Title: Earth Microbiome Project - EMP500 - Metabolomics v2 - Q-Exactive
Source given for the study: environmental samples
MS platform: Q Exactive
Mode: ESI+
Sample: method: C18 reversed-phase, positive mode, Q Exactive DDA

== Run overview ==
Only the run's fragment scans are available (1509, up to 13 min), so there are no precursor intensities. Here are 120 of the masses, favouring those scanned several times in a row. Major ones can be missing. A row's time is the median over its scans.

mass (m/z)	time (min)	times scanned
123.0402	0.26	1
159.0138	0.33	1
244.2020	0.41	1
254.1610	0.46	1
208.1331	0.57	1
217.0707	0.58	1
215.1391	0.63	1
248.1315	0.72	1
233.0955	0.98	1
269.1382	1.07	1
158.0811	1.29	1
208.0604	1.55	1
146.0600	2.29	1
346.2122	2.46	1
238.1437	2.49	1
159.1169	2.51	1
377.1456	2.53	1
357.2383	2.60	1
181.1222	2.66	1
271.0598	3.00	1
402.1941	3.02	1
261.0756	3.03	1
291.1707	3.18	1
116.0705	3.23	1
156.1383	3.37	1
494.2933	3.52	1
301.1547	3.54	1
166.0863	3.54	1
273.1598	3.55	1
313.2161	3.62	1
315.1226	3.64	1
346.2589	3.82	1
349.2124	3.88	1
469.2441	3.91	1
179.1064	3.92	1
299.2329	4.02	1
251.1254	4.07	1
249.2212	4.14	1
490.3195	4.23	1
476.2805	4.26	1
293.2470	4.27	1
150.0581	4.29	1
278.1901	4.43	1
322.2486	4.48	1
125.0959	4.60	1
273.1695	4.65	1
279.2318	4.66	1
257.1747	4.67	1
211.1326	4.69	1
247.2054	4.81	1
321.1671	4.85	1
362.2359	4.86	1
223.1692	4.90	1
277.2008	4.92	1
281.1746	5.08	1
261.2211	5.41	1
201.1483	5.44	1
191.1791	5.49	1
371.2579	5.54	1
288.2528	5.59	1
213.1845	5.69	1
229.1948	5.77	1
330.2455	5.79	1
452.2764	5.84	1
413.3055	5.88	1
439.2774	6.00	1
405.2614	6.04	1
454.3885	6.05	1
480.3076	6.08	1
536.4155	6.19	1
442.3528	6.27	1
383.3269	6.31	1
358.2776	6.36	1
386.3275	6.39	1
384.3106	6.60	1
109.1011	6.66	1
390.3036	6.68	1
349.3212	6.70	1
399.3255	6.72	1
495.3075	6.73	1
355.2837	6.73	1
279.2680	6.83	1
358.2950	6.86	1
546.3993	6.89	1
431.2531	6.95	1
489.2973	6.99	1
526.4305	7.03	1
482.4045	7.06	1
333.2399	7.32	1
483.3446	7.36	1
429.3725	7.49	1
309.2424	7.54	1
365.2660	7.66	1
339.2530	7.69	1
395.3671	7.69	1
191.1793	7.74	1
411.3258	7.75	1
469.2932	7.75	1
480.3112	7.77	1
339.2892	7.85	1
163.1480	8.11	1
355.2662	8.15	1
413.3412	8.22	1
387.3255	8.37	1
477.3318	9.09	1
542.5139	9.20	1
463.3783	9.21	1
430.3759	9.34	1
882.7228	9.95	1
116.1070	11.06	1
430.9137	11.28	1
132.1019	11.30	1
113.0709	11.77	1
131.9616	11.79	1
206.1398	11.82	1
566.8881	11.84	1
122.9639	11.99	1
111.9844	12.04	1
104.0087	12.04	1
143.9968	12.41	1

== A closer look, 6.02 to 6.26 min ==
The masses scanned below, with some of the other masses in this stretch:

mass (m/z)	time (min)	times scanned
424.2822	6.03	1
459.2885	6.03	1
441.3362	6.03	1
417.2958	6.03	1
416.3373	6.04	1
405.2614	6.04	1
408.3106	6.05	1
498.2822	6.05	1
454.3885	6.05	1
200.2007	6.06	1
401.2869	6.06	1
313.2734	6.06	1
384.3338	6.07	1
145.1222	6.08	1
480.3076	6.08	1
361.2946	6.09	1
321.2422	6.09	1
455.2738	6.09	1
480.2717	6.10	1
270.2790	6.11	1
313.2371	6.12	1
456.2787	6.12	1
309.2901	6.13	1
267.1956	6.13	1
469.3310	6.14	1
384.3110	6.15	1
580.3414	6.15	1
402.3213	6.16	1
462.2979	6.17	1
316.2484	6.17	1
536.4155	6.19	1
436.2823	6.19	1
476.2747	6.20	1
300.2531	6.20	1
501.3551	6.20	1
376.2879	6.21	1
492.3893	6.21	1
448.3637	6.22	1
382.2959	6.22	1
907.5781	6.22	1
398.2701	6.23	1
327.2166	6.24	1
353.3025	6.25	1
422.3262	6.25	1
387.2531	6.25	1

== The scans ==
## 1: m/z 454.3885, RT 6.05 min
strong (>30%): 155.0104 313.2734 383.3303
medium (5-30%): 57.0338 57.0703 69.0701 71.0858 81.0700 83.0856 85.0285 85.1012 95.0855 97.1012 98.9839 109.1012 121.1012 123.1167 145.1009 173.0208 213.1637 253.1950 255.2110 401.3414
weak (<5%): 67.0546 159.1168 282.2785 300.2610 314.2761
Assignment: [M+NH4]+ of C27H48O4; probably 5beta-cholestane-3alpha,7alpha,12alpha,26-tetrol, CC(CO)CCCC(C)C1CCC2C3C(O)CC4CC(O)CCC4(C)C3CC(O)C12C or a near isomer. This scan alone may not settle the call.
Fragment ions: 57.0338: C3H5O+ | 57.0703: C4H9+ | 67.0546: C5H7+ | 69.0701: C5H9+ | 71.0858: C5H11+ | 81.0700: C6H9+ | 83.0856: C6H11+ | 85.0285: C4H5O2+ | 85.1012: C6H13+ | 95.0855: C7H11+ | 97.1012: C7H13+ | 109.1012: C8H13+ | 123.1167: C9H15+ | 145.1009: C11H13+ | 159.1168: C12H15+ | 213.1637: C16H21+ | 282.2785: C18H36NO+ (C9H16O3 lost) | 313.2734: C19H37O3+ (C8H15NO lost) | 383.3303: C27H43O+ | 401.3414: C27H45O2+ (2 H2O + NH3 lost)
Candidates for C27H48O4 [M+NH4]+, with the chance of each: 5beta-cholestane-3alpha,7alpha,12alpha,26-tetrol, CC(CO)CCCC(C)C1CCC2C3C(O)CC4CC(O)CCC4(C)C3CC(O)C12C (0.30) | 5beta-Cholestane-3alpha,7alpha,12alpha,23-tetrol, CC(C)CC(O)CC(C)C1CCC2C3C(O)CC4CC(O)CCC4(C)C3CC(O)C12C (0.03) | Cholestane-3,7,12,25-tetrol, CC(CCCC(C)(C)O)C1CCC2C3C(O)CC4CC(O)CCC4(C)C3CC(O)C12C (0.03) | 5alpha-Cholestane-3alpha,7alpha,16alpha,26-tetrol, CC(CO)CCCC(C)C1C(O)CC2C3C(O)CC4CC(O)CCC4(C)C3CCC21C (0.03) | 5beta-cholestane-3alpha,7alpha,12alpha,24-tetrol, CC(C)C(O)CCC(C)C1CCC2C3C(O)CC4CC(O)CCC4(C)C3CC(O)C12C (0.03) | not listed (0.58)

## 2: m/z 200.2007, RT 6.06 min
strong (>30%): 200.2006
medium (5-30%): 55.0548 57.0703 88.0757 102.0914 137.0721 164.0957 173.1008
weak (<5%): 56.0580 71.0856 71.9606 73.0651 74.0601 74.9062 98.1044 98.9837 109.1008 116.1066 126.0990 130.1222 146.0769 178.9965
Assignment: Ion C12H26NO+, likely [M+H]+ of C12H25NO; structure open.
Fragment ions: 55.0548: C4H7+ (C8H19NO lost) | 57.0703: C4H9+ (C8H17NO lost) | 71.0856: C5H11+ (C7H15NO lost) | 73.0651: C4H9O+ (C8H17N lost) | 74.0601: C3H8NO+ (C9H18 lost) | 88.0757: C4H10NO+ (C8H16 lost) | 102.0914: C5H12NO+ (C7H14 lost) | 109.1008: C8H13+ | 116.1066: C6H14NO+ (C6H12 lost) | 130.1222: C7H16NO+ (C5H10 lost) | 200.2006: C12H26NO+ (precursor)
Candidates for C12H25NO [M+H]+, with the chance of each: Dodecanamide, CCCCCCCCCCCC(N)=O (0.38) | not listed (0.62)

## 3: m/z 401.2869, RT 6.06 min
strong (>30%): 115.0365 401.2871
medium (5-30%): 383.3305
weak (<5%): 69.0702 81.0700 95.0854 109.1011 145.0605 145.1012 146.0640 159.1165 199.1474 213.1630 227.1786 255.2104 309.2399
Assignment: Ion C20H42NaO6+, likely [M+Na]+ of C20H42O6; structure open. This scan alone may not settle the call.
Fragment ions: 69.0702: C5H9+ | 81.0700: C6H9+ | 95.0854: C7H11+ | 109.1011: C8H13+ | 115.0365: C3H8NaO3+ | 145.1012: C11H13+ | 159.1165: C12H15+ | 199.1474: C15H19+ | 213.1630: C16H21+ | 309.2399: C17H34NaO3+ (C3H8O3 lost) | 401.2871: C20H42NaO6+ (precursor)

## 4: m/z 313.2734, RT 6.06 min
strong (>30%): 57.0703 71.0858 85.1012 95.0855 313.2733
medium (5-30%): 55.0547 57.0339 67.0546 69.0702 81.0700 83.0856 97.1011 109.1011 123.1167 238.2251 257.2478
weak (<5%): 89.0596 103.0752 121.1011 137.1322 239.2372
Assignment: Ion formula C19H37O3+; adduct and structure open. Class: Glycerolipids.
Fragment ions: 55.0547: C4H7+ | 57.0339: C3H5O+ | 57.0703: C4H9+ | 67.0546: C5H7+ | 69.0702: C5H9+ | 71.0858: C5H11+ | 81.0700: C6H9+ | 83.0856: C6H11+ | 85.1012: C6H13+ | 95.0855: C7H11+ | 97.1011: C7H13+ | 103.0752: C5H11O2+ | 109.1011: C8H13+ | 123.1167: C9H15+ (C10H22O3 lost) | 137.1322: C10H17+ (C9H20O3 lost) | 239.2372: C16H31O+ (C3H6O2 lost) | 257.2478: C16H33O2+ (C3H4O lost) | 313.2733: C19H37O3+ (precursor)

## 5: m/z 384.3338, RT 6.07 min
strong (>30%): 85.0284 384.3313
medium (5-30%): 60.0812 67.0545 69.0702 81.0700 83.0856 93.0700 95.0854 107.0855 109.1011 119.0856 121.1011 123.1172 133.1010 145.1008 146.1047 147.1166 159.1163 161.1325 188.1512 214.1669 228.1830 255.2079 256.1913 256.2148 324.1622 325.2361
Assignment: Ion formula C27H43O+; adduct and structure open. The selected precursor is its M+1 isotope peak.

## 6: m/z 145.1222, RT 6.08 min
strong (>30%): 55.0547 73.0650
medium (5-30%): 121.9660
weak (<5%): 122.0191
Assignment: Ion formula C8H17O2+; adduct and structure open.
Fragment ions: 55.0547: C4H7+ (C4H10O2 lost) | 73.0650: C4H9O+ (C4H8O lost)

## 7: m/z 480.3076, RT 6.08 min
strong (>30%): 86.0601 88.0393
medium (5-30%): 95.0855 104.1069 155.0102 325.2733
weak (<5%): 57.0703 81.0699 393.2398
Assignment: Ion C23H47NO7P+, likely [M+H]+ of C23H46NO7P; structure open. Class: Glycerophospholipids. This scan alone may not settle the call.
Fragment ions: 57.0703: C4H9+ | 81.0699: C6H9+ | 86.0601: C4H8NO+ | 88.0393: C3H6NO2+ | 95.0855: C7H11+ | 104.1069: C5H14NO+ | 155.0102: C3H8O5P+ | 325.2733: C20H37O3+ (C3H10NO4P lost) | 393.2398: C19H38O6P+ (C4H9NO lost)
Candidates for C23H46NO7P [M+H]+, with the chance of each: CCCCCCCC=CCCCCCCCC(=O)OCC(O)COP(=O)(O)OCCNC (in silico) (0.09) | not listed (0.91)

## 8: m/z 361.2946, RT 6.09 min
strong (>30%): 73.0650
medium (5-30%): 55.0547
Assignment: Ion formula C20H41O5+; adduct and structure open.
Fragment ions: 55.0547: C4H7+ | 73.0650: C4H9O+

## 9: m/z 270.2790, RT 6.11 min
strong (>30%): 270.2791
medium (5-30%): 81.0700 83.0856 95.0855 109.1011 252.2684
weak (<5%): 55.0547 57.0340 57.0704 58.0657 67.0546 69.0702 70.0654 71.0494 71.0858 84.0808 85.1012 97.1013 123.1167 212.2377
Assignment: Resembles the [M+H]+ spectrum of a known compound (CCCCCCCCCCCCCC(=O)CN, m/z 242.2478); the precursor differs by +C2H4. Formula C17H35NO, [M+H]+. Most simply C2H4 more (chain two carbons longer, or two methyls), position undetermined. The formula is firmer than the structure.
Fragment ions: 55.0547: C4H7+ | 57.0704: C4H9+ | 67.0546: C5H7+ | 69.0702: C5H9+ | 70.0654: C4H8N+ | 71.0494: C4H7O+ (C13H29N lost) | 71.0858: C5H11+ (C12H25NO lost) | 81.0700: C6H9+ | 83.0856: C6H11+ (C11H25NO lost) | 84.0808: C5H10N+ (C12H26O lost) | 85.1012: C6H13+ (C11H23NO lost) | 95.0855: C7H11+ | 97.1013: C7H13+ (C10H23NO lost) | 109.1011: C8H13+ | 123.1167: C9H15+ | 212.2377: C14H30N+ (C3H6O lost) | 252.2684: C17H34N+ (H2O lost) | 270.2791: C17H36NO+ (precursor)

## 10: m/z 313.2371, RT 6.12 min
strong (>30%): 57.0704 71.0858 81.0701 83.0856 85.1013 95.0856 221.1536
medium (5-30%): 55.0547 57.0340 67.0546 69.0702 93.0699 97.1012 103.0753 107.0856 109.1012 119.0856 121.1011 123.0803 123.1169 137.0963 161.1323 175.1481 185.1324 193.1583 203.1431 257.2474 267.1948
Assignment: Ion formula C18H33O4+; adduct and structure open.
Fragment ions: 55.0547: C4H7+ | 57.0340: C3H5O+ | 57.0704: C4H9+ | 67.0546: C5H7+ | 69.0702: C5H9+ | 71.0858: C5H11+ | 81.0701: C6H9+ | 83.0856: C6H11+ | 85.1013: C6H13+ | 93.0699: C7H9+ | 95.0856: C7H11+ | 97.1012: C7H13+ | 103.0753: C5H11O2+ | 107.0856: C8H11+ | 109.1012: C8H13+ | 119.0856: C9H11+ | 123.0803: C8H11O+ (C10H22O3 lost) | 123.1169: C9H15+ (C9H18O4 lost) | 137.0963: C9H13O+ (C9H20O3 lost) | 161.1323: C12H17+ | 193.1583: C13H21O+ (C5H12O3 lost) | 257.2474: C16H33O2+ (C2O2 lost) | 267.1948: C16H27O3+ (C2H6O lost)

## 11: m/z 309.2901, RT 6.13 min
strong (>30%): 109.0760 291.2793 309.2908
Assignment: Ion formula C19H37N2O+; adduct and structure open.
Fragment ions: 109.0760: C6H9N2+ | 291.2793: C19H35N2+ (H2O lost) | 309.2908: C19H37N2O+ (precursor)

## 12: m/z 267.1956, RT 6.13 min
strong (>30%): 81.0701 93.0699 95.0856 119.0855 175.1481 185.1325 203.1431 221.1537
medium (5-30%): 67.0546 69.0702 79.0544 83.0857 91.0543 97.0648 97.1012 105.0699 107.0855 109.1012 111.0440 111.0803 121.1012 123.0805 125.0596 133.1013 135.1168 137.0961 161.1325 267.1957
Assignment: Ion formula C16H27O3+; adduct and structure open.
Fragment ions: 67.0546: C5H7+ | 69.0702: C5H9+ (C11H18O3 lost) | 79.0544: C6H7+ (C10H20O3 lost) | 81.0701: C6H9+ (C10H18O3 lost) | 83.0857: C6H11+ (C10H16O3 lost) | 91.0543: C7H7+ (C9H20O3 lost) | 93.0699: C7H9+ (C9H18O3 lost) | 95.0856: C7H11+ (C9H16O3 lost) | 97.0648: C6H9O+ (C10H18O2 lost) | 97.1012: C7H13+ (C9H14O3 lost) | 105.0699: C8H9+ (C8H18O3 lost) | 107.0855: C8H11+ (C8H16O3 lost) | 109.1012: C8H13+ (C8H14O3 lost) | 111.0440: C6H7O2+ (C10H20O lost) | 111.0803: C7H11O+ (C9H16O2 lost) | 119.0855: C9H11+ (C7H16O3 lost) | 123.0805: C8H11O+ (C8H16O2 lost) | 125.0596: C7H9O2+ (C9H18O lost) | 133.1013: C10H13+ (C6H14O3 lost) | 135.1168: C10H15+ (C6H12O3 lost) | 137.0961: C9H13O+ (C7H14O2 lost) | 161.1325: C12H17+ (C4H10O3 lost) | 175.1481: C13H19+ (C3H8O3 lost) | 185.1325: C14H17+ | 203.1431: C14H19O+ | 221.1537: C14H21O2+ (C2H6O lost) | 267.1957: C16H27O3+ (precursor)

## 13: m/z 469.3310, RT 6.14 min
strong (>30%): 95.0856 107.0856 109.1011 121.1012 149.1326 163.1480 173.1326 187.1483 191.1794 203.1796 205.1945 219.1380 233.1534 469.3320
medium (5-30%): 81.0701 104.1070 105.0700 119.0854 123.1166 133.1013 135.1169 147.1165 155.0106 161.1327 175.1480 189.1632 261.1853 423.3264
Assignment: Ion formula C30H45O4+; adduct and structure open. Class: Prenol lipids.
Fragment ions: 81.0701: C6H9+ | 95.0856: C7H11+ | 105.0700: C8H9+ | 107.0856: C8H11+ | 109.1011: C8H13+ | 119.0854: C9H11+ | 123.1166: C9H15+ | 133.1013: C10H13+ | 135.1169: C10H15+ | 147.1165: C11H15+ | 149.1326: C11H17+ | 161.1327: C12H17+ | 163.1480: C12H19+ | 173.1326: C13H17+ | 175.1480: C13H19+ | 187.1483: C14H19+ | 189.1632: C14H21+ | 191.1794: C14H23+ | 203.1796: C15H23+ | 205.1945: C15H25+ | 219.1380: C14H19O2+ | 233.1534: C15H21O2+ | 261.1853: C17H25O2+ | 423.3264: C29H43O2+ (CH2O2 lost) | 469.3320: C30H45O4+ (precursor)

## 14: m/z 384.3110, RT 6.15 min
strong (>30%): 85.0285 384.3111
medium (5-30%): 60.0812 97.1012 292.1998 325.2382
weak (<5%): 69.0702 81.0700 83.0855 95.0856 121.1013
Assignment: Lipid: CAR 15:1 (C22H41NO4, [M+H]+). Double-bond position and branching are not determined.
Fragment ions: 60.0812: C3H10N+ | 69.0702: C5H9+ | 81.0700: C6H9+ | 83.0855: C6H11+ | 85.0285: C4H5O2+ | 95.0856: C7H11+ | 97.1012: C7H13+ | 384.3111: C22H42NO4+ (precursor)

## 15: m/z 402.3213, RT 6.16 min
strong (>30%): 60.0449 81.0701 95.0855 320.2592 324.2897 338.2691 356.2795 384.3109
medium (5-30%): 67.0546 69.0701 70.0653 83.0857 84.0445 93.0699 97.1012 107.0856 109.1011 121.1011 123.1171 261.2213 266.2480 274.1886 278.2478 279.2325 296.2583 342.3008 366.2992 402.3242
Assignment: Ion C22H44NO5+, likely [M+H]+ of C22H43NO5; structure open.
Fragment ions: 60.0449: C2H6NO+ | 67.0546: C5H7+ | 69.0701: C5H9+ | 70.0653: C4H8N+ | 81.0701: C6H9+ | 83.0857: C6H11+ | 84.0445: C4H6NO+ | 93.0699: C7H9+ | 95.0855: C7H11+ | 97.1012: C7H13+ | 107.0856: C8H11+ | 109.1011: C8H13+ | 123.1171: C9H15+ | 266.2480: C17H32NO+ (C5H12O4 lost) | 296.2583: C18H34NO2+ (C4H10O3 lost) | 320.2592: C20H34NO2+ | 324.2897: C20H38NO2+ (C2H6O3 lost) | 338.2691: C20H36NO3+ | 342.3008: C20H40NO3+ (C2H4O2 lost) | 356.2795: C20H38NO4+ (C2H6O lost) | 366.2992: C22H40NO3+ (2 H2O lost) | 384.3109: C22H42NO4+ (H2O lost) | 402.3242: C22H44NO5+ (precursor)

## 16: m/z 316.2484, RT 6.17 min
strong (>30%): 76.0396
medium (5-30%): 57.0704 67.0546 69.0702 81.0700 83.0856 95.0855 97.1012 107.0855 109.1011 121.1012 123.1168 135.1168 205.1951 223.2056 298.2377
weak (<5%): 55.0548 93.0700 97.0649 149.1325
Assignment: Level 3: related to the [M+H]+ ion of 3-hydroxytetradecanoyl glycine, CCCCCCCCCCCC(O)CC(=O)NCC(=O)O, with +CH2 (+14.0157 Da). So [M+H]+ of C17H33NO4. Most simply one more CH2 (methylated form or homolog), position undetermined.
Fragment ions: 55.0548: C4H7+ | 57.0704: C4H9+ | 67.0546: C5H7+ | 69.0702: C5H9+ | 76.0396: C2H6NO2+ | 81.0700: C6H9+ | 83.0856: C6H11+ | 93.0700: C7H9+ | 95.0855: C7H11+ | 97.0649: C6H9O+ | 97.1012: C7H13+ | 107.0855: C8H11+ | 109.1011: C8H13+ | 123.1168: C9H15+ (C8H19NO4 lost) | 135.1168: C10H15+ | 149.1325: C11H17+ | 205.1951: C15H25+ | 223.2056: C15H27O+ (C2H7NO3 lost) | 298.2377: C17H32NO3+ (H2O lost)

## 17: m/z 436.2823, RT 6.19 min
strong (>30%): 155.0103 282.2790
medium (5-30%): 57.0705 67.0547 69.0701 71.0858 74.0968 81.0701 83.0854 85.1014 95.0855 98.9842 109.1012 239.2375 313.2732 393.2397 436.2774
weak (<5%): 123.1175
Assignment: Likely the lipid LPE 16:0 (C21H44NO7P, [M+H-H2O]+).
Fragment ions: 57.0705: C4H9+ | 67.0547: C5H7+ | 69.0701: C5H9+ | 71.0858: C5H11+ | 74.0968: C4H12N+ | 81.0701: C6H9+ | 83.0854: C6H11+ | 85.1014: C6H13+ | 95.0855: C7H11+ | 98.9842: H4O4P+ | 109.1012: C8H13+ | 123.1175: C9H15+ | 155.0103: C3H8O5P+ | 239.2375: C16H31O+ (C5H12NO5P lost) | 282.2790: C18H36NO+ (C3H7O5P lost) | 313.2732: C19H37O3+ (C2H6NO3P lost) | 393.2397: C19H38O6P+ (C2H5N lost) | 436.2774: C21H43NO6P+ (precursor)

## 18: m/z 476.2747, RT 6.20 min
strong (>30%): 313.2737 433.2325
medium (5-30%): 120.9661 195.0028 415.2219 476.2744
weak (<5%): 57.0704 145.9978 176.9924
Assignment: Lipid LPE 16:0 (C21H44NO7P, [M+Na]+), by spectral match. The spectrum gives chain length, not branching or attachment site. (lysophosphatidylethanolamine).
Fragment ions: 57.0704: C4H9+ | 145.9978: C2H6NNaO3P+ | 176.9924: C3H7NaO5P+ | 195.0028: C3H9NaO6P+ | 313.2737: C19H37O3+ (C2H7NNaO4P lost) | 415.2219: C19H37NaO6P+ (C2H7NO lost) | 433.2325: C19H39NaO7P+ (C2H5N lost) | 476.2744: C21H44NNaO7P+ (precursor)

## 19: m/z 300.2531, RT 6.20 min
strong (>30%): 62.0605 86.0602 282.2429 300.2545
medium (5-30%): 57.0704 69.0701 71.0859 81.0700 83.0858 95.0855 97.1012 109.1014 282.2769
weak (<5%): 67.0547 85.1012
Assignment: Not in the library, but it fragments like N-lauroylethanolamine (CCCCCCCCCCCC(=O)NCCO) offset by +56.0262 = +C3H4O. So [M+H]+ of C17H33NO3. The link is tentative.
Fragment ions: 57.0704: C4H9+ | 62.0605: C2H8NO+ | 67.0547: C5H7+ | 69.0701: C5H9+ | 71.0859: C5H11+ | 81.0700: C6H9+ | 83.0858: C6H11+ | 85.1012: C6H13+ | 95.0855: C7H11+ | 97.1012: C7H13+ | 109.1014: C8H13+ (C9H21NO3 lost) | 282.2429: C17H32NO2+ (H2O lost) | 300.2545: C17H34NO3+ (precursor)

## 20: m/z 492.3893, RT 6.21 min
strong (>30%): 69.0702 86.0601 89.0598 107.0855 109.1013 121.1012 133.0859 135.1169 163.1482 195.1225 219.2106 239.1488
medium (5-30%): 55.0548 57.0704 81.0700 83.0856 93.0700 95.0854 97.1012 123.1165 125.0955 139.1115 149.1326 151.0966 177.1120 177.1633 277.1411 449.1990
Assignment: Ion formula C26H54NO7+; adduct and structure open.
Fragment ions: 55.0548: C4H7+ | 57.0704: C4H9+ | 69.0702: C5H9+ | 81.0700: C6H9+ | 83.0856: C6H11+ | 93.0700: C7H9+ | 95.0854: C7H11+ | 97.1012: C7H13+ | 107.0855: C8H11+ | 109.1013: C8H13+ | 123.1165: C9H15+ | 125.0955: C8H13O+ | 135.1169: C10H15+ | 139.1115: C9H15O+ | 149.1326: C11H17+ | 151.0966: C6H15O4+ | 163.1482: C12H19+ | 177.1633: C13H21+ | 195.1225: C8H19O5+ | 219.2106: C16H27+ | 239.1488: C10H23O6+

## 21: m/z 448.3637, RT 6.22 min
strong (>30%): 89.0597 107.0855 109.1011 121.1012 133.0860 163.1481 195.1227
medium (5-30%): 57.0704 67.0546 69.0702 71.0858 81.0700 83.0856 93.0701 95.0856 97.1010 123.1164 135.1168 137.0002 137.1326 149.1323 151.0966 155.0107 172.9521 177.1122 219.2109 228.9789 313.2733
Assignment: Ion C24H50NO6+, likely [M+NH4]+ of C24H46O6; structure open.
Fragment ions: 57.0704: C4H9+ | 67.0546: C5H7+ | 69.0702: C5H9+ | 71.0858: C5H11+ | 81.0700: C6H9+ | 83.0856: C6H11+ | 93.0701: C7H9+ | 95.0856: C7H11+ | 97.1010: C7H13+ | 107.0855: C8H11+ | 109.1011: C8H13+ | 123.1164: C9H15+ | 135.1168: C10H15+ | 137.1326: C10H17+ | 149.1323: C11H17+ | 151.0966: C6H15O4+ | 163.1481: C12H19+ | 195.1227: C8H19O5+ | 219.2109: C16H27+ | 313.2733: C19H37O3+ (C5H13NO3 lost)

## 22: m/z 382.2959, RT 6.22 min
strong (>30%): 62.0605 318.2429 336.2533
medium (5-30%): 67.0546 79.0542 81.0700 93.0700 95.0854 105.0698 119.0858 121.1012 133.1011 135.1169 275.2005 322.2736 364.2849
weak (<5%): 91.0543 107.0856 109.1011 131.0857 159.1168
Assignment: Ion formula probably C22H40NO4+.
Fragment ions: 62.0605: C2H8NO+ | 67.0546: C5H7+ | 79.0542: C6H7+ | 81.0700: C6H9+ | 91.0543: C7H7+ | 93.0700: C7H9+ | 95.0854: C7H11+ | 105.0698: C8H9+ | 107.0856: C8H11+ | 109.1011: C8H13+ | 119.0858: C9H11+ | 131.0857: C10H11+ | 133.1011: C10H13+ | 135.1169: C10H15+ | 159.1168: C12H15+ | 318.2429: C20H32NO2+ | 322.2736: C20H36NO2+ (C2H4O2 lost) | 336.2533: C20H34NO3+ (C2H6O lost) | 364.2849: C22H38NO3+ (H2O lost)

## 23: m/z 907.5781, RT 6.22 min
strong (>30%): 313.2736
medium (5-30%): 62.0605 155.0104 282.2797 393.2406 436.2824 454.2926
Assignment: Elutes with scan 17, and together they fit one molecule, C21H44NO7P, as [M+H-H2O]+ there and [2M+H]+ here. That would make the ion C42H89N2O14P2+.
Fragment ions: 62.0605: C2H8NO+ | 155.0104: C3H8O5P+ | 282.2797: C18H36NO+ | 313.2736: C19H37O3+ | 393.2406: C19H38O6P+ | 436.2824: C21H43NO6P+ | 454.2926: C21H45NO7P+

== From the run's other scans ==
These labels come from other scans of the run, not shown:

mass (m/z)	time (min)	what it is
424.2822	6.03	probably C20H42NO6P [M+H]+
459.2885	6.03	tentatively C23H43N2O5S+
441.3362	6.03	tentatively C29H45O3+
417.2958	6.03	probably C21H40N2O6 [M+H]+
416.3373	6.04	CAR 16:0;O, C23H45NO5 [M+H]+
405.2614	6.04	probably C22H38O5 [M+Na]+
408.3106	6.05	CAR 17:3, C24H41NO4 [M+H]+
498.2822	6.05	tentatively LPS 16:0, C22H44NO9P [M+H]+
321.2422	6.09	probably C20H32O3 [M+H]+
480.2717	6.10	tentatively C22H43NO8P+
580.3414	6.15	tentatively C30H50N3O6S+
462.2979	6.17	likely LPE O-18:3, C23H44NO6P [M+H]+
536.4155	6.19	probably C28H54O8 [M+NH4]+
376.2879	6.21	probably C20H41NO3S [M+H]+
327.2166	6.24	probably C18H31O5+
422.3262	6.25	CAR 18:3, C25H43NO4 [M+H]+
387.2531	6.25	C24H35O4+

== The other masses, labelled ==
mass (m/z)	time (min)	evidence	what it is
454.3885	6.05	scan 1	likely 5beta-cholestane-3alpha,7alpha,12alpha,26-tetrol or an isomer, C27H48O4 [M+NH4]+
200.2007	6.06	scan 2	probably C12H25NO [M+H]+
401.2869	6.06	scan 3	probably C20H42O6 [M+Na]+
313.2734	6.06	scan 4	C19H37O3+
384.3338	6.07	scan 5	perhaps an isotope peak of C27H43O+
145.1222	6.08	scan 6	C8H17O2+
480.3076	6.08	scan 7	probably C23H46NO7P [M+H]+
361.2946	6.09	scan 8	C20H41O5+
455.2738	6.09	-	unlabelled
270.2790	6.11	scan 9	probably C17H35NO [M+H]+
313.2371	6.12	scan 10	C18H33O4+
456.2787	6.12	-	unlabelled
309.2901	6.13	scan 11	C19H37N2O+
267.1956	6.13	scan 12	C16H27O3+
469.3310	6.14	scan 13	C30H45O4+
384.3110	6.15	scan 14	CAR 15:1, C22H41NO4 [M+H]+
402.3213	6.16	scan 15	probably C22H43NO5 [M+H]+
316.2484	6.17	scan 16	probably C17H33NO4 [M+H]+
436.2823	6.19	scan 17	likely LPE 16:0, C21H44NO7P [M+H-H2O]+
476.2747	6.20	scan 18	putatively LPE 16:0, C21H44NO7P [M+Na]+
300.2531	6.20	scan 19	probably C17H33NO3 [M+H]+
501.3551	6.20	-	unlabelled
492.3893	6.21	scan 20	C26H54NO7+
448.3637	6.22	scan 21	probably C24H46O6 [M+NH4]+
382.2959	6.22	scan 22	tentatively C22H40NO4+
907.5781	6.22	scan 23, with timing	probably [2M+H]+ of the molecule that gives 476.2747 (putatively LPE 16:0)
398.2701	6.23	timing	probably [M+Na]+ of the molecule that gives 376.2879 (C20H41NO3S)
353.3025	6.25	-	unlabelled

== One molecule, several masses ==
- At 6.20 min, 2 masses probably come from one molecule, putatively LPE 16:0 (C21H44NO7P): 476.2747 [M+Na]+ and 907.5781 [2M+H]+.
- At 6.21 min, 2 masses probably come from one molecule, C20H41NO3S: 376.2879 [M+H]+ and 398.2701 [M+Na]+.